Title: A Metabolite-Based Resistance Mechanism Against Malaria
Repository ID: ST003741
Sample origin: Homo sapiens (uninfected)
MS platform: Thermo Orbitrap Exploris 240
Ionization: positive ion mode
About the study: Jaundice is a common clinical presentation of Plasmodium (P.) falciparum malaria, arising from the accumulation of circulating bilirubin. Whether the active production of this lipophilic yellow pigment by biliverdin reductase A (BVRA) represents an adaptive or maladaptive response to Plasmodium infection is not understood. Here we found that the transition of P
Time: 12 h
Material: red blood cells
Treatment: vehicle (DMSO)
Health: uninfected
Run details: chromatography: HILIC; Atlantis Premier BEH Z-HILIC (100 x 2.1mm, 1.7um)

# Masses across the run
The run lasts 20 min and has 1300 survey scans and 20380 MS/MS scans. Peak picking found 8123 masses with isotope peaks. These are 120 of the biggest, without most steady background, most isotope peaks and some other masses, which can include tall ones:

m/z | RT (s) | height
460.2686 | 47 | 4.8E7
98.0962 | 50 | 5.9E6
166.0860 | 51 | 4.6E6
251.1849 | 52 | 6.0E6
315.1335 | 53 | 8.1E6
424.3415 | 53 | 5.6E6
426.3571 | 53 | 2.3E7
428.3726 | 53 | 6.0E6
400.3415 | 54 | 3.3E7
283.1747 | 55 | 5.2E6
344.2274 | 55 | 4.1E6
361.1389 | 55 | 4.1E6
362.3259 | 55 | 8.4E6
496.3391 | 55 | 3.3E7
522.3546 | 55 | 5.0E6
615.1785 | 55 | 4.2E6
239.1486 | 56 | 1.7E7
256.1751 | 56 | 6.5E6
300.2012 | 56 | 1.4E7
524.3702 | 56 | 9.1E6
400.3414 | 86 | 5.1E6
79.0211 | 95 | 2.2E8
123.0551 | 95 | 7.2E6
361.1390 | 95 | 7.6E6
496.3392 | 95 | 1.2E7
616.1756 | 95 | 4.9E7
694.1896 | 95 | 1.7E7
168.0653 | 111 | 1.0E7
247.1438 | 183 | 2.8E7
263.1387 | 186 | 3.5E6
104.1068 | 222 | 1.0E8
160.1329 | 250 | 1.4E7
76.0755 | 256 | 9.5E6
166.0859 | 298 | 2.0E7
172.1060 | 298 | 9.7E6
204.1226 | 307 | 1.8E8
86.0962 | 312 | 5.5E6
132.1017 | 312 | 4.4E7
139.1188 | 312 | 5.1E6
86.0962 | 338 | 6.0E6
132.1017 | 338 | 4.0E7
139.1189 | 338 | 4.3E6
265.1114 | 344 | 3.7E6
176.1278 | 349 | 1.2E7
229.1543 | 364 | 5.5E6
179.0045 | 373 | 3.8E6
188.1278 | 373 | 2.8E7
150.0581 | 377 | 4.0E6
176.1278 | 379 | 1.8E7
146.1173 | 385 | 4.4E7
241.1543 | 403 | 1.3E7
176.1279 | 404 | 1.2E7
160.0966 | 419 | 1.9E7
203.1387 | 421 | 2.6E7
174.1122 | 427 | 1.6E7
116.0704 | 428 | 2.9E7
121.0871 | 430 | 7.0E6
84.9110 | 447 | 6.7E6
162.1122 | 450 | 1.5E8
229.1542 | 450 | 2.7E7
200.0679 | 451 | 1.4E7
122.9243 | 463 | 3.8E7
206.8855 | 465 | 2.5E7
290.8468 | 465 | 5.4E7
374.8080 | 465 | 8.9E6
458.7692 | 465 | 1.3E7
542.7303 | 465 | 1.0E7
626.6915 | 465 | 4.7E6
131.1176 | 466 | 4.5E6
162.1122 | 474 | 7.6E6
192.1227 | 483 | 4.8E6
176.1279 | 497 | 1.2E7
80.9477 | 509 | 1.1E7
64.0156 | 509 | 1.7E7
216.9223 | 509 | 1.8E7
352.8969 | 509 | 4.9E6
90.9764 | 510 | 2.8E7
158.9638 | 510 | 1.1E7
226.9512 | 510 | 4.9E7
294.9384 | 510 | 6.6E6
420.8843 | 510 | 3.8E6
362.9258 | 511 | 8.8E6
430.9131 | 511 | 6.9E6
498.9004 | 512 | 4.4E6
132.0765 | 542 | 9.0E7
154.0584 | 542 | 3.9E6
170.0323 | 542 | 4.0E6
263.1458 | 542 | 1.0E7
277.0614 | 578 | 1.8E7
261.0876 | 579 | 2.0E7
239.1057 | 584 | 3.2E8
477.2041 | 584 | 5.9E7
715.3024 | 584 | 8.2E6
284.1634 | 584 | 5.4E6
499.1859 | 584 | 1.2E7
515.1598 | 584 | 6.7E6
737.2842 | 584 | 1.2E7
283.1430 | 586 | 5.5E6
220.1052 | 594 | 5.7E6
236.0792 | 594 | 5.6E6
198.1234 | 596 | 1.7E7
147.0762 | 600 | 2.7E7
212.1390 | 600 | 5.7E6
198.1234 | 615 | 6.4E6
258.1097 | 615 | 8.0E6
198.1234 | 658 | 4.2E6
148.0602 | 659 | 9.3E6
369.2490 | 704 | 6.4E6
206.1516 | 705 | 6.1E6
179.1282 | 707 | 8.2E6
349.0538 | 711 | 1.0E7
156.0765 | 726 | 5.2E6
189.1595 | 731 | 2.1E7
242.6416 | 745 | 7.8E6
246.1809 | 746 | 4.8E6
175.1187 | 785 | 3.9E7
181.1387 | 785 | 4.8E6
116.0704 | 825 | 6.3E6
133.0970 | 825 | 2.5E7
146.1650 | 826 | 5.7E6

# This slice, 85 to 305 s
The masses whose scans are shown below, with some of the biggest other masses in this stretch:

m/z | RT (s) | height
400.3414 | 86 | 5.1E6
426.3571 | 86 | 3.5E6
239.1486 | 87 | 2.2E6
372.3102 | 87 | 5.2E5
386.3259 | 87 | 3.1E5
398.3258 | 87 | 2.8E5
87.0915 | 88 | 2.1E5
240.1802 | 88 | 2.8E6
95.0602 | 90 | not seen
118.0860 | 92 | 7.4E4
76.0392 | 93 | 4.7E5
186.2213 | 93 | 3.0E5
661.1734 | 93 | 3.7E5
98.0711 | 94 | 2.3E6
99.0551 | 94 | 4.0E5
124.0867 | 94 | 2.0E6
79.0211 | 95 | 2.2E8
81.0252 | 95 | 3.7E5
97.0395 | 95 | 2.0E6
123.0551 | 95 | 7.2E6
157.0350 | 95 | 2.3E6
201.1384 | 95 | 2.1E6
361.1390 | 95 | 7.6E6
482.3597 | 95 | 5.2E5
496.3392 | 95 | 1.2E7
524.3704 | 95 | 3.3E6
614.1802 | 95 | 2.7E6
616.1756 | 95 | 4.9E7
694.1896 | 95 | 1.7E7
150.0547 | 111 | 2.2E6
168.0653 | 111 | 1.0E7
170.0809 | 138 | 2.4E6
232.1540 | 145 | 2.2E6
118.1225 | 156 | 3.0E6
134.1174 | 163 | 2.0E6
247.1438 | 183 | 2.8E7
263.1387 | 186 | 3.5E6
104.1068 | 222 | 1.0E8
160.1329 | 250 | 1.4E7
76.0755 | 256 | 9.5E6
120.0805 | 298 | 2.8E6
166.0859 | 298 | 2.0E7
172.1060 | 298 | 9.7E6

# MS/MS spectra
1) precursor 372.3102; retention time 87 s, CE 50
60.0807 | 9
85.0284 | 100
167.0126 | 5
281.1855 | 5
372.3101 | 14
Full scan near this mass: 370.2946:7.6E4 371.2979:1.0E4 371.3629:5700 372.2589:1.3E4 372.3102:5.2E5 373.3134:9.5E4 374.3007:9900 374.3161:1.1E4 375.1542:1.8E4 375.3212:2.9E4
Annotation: Composition C21H42NO4+; not identified further. Confidence 0.93. Likely class: Fatty Acyls.
Annotated peaks: 60.0807 C3H10N+; 85.0284 C4H5O2+; 372.3101 C21H42NO4+ precursor

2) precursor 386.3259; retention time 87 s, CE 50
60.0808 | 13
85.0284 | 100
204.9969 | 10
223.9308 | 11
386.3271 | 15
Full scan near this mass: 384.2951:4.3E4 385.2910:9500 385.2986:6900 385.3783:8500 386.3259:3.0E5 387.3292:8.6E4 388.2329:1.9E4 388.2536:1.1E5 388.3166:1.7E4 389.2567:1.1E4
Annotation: Composition C22H44NO4+; not identified further. Confidence 0.96.
Annotated peaks: 60.0808 C3H10N+; 85.0284 C4H5O2+; 386.3271 C22H44NO4+ precursor

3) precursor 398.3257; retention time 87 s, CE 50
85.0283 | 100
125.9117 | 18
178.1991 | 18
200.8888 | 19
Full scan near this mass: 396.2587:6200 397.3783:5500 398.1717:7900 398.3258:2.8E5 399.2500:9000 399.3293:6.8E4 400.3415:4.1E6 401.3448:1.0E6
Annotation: Composition C23H44NO4+; not identified further. Confidence 0.94. Likely class: Fatty Acyls.
Annotated peaks: 85.0283 C4H5O2+

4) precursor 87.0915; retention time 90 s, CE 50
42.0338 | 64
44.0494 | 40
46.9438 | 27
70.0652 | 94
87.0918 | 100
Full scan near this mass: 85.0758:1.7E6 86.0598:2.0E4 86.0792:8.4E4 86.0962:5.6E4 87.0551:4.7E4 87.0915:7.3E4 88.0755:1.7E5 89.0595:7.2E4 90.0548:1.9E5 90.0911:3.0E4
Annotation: Likely formula C4H10N2 ([M+H]+, ion C4H11N2+). Confidence 0.91. Likely class: Organonitrogen compounds.
Annotated peaks: 42.0338 C2H4N+ loss of C2H7N; 44.0494 C2H6N+ loss of C2H5N; 70.0652 C4H8N+ loss of NH3; 87.0918 C4H11N2+ precursor

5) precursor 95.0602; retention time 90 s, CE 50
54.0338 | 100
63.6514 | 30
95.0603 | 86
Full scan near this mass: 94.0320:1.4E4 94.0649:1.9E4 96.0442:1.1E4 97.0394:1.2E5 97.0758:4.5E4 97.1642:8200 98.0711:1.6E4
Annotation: Composition C5H7N2+; not identified further. This ion alone may not settle the call. Confidence 0.98.
Annotated peaks: 54.0338 C3H4N+ loss of C2H3N; 95.0603 C5H7N2+ precursor

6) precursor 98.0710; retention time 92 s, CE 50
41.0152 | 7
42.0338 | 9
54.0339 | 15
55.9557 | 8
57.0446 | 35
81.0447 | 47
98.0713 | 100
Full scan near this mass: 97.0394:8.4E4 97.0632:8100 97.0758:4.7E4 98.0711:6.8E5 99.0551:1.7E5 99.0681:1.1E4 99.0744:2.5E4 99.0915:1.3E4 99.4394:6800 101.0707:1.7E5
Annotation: Composition C4H8N3+; not identified further. Confidence 1.00.
Annotated peaks: 42.0338 C2H4N+ loss of C2H4N2; 54.0339 C3H4N+ loss of CH4N2; 57.0446 C2H5N2+ loss of C2H3N; 81.0447 C4H5N2+ loss of NH3; 98.0713 C4H8N3+ precursor

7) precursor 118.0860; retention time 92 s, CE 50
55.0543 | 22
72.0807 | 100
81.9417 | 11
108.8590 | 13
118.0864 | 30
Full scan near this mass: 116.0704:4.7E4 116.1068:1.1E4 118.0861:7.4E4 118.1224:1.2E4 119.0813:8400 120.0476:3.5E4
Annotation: Composition C5H12NO2+; not identified further. Confidence 1.00. Likely class: Carboxylic acids and derivatives.
Annotated peaks: 55.0543 C4H7+ loss of CH5NO2; 72.0807 C4H10N+ loss of CH2O2; 118.0864 C5H12NO2+ precursor

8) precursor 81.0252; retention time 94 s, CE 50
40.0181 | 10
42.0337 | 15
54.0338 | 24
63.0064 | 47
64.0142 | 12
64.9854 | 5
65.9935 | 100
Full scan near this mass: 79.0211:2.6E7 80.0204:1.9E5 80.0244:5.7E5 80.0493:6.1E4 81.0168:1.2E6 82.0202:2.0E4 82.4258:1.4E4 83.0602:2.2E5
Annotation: No formula scored well. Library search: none. The spectrum may be mixed.

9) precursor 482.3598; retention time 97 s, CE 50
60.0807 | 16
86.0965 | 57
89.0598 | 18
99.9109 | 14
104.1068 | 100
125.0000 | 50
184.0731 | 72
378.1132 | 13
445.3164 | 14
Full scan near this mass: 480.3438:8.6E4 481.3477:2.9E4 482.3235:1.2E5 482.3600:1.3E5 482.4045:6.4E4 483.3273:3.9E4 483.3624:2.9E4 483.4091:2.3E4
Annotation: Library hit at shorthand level: LPC O-16:0 | C24H52NO6P | [M+H]+.
Annotated peaks: 60.0807 C3H10N+; 86.0965 C5H12N+; 104.1068 C5H14NO+; 125.0000 C2H6O4P+; 184.0731 C5H15NO4P+

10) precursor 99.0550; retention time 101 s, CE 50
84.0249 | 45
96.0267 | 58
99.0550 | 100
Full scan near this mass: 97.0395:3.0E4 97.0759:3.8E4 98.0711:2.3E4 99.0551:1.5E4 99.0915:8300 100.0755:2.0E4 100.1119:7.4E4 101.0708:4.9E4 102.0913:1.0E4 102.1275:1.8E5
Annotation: Composition C4H7N2O+; not identified further. This ion alone may not settle the call.

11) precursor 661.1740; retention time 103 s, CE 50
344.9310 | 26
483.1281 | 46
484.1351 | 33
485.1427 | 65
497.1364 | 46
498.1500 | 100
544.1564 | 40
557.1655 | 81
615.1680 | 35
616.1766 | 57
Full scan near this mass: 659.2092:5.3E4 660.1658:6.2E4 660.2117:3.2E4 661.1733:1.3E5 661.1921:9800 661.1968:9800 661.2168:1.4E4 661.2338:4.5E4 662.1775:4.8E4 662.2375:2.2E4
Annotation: Ion formula probably C29H34NaO16+. A better scan would help confirm this. Confidence 0.85.
Annotated peaks: 483.1281 C25H23O10+; 485.1427 C23H26NaO10+; 498.1500 C24H27NaO10+•; 557.1655 C28H29O12+; 615.1680 C28H32NaO14+ loss of CH2O2; 616.1766 C28H33NaO14+•

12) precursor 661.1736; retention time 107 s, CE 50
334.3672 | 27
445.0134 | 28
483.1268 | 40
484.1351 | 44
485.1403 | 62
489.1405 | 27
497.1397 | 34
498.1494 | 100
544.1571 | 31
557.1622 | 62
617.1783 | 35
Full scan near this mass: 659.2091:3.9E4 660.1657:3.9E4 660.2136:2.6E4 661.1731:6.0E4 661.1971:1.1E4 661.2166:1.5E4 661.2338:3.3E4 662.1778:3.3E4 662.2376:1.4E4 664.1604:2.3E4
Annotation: Ion formula probably C29H34NaO16+. A better scan would help confirm this. Confidence 0.85.
Annotated peaks: 483.1268 C23H24NaO10+; 485.1403 C23H26NaO10+; 498.1494 C24H27NaO10+•; 544.1571 C27H28O12+•; 557.1622 C26H30NaO12+

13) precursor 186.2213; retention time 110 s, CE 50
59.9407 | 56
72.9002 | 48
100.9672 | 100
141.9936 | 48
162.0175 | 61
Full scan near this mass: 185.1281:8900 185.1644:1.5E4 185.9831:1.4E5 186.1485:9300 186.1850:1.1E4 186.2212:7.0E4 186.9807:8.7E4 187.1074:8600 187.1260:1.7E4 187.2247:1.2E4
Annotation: Ion formula probably C12H28N+. Much of the strong signal is not assigned to this ion. The spectrum may be mixed.

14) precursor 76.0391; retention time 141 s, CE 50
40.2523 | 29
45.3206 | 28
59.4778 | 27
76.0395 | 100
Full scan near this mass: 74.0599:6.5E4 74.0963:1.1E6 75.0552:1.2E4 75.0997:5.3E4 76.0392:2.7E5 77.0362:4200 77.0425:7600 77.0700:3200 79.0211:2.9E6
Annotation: Ion formula probably C2H6NO2+. A better scan would help confirm this.

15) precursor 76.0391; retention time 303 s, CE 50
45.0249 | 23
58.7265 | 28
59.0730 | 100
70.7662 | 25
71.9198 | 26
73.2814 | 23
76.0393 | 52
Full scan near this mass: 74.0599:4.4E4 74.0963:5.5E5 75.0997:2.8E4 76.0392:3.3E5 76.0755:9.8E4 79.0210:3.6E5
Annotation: Ion formula probably C2H6NO2+. Much of the strong signal is not assigned to this ion.

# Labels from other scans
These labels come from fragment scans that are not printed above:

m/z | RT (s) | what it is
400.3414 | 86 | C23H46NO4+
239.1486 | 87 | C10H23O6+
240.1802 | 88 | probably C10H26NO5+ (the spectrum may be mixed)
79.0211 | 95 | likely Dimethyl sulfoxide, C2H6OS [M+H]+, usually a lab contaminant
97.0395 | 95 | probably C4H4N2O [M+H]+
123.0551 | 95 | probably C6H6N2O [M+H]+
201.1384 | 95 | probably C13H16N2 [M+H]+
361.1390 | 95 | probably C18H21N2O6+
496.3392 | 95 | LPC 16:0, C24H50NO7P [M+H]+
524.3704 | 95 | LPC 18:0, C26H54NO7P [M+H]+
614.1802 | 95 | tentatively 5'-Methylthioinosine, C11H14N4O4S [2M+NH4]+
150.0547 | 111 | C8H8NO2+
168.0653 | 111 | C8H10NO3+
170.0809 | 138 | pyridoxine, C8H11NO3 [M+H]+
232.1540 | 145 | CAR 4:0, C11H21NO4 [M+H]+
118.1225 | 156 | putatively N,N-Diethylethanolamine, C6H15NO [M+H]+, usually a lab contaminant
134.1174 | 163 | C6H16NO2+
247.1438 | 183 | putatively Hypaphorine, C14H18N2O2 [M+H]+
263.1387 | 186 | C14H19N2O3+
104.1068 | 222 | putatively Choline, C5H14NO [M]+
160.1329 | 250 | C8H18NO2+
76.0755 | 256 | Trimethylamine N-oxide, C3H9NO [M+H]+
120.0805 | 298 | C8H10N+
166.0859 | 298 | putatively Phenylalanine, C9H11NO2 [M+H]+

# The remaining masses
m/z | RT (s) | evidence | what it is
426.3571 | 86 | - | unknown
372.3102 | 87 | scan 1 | C21H42NO4+
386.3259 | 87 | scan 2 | C22H44NO4+
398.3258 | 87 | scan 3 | C23H44NO4+
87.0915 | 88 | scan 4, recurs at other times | probably C4H10N2 [M+H]+ (perhaps background, or a peak's tail)
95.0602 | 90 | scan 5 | probably C5H7N2+ (not in the survey scan, so doubtful)
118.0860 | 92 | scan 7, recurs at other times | C5H12NO2+ (perhaps background, or a peak's tail)
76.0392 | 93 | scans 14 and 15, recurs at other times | tentatively C2H6NO2+ (perhaps background, or a peak's tail)
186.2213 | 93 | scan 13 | tentatively C12H28N+ (the spectrum may be mixed)
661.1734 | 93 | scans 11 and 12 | tentatively C29H34NaO16+
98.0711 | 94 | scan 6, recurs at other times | C4H8N3+ (perhaps background, or a peak's tail)
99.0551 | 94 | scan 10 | probably C4H7N2O+
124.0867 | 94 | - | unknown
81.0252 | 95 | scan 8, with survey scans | probably an isotope peak of 79.0211
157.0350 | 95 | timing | probably [2M+H]+ of the molecule that gives 79.0211 (likely Dimethyl sulfoxide), usually a lab contaminant
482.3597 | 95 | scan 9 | putatively LPC O-16:0, C24H52NO6P [M+H]+
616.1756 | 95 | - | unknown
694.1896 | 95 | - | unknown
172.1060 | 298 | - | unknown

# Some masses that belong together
- At 95 s, 2 masses probably come from one molecule, likely Dimethyl sulfoxide (C2H6OS), usually a lab contaminant: 79.0211 [M+H]+ and 157.0350 [2M+H]+.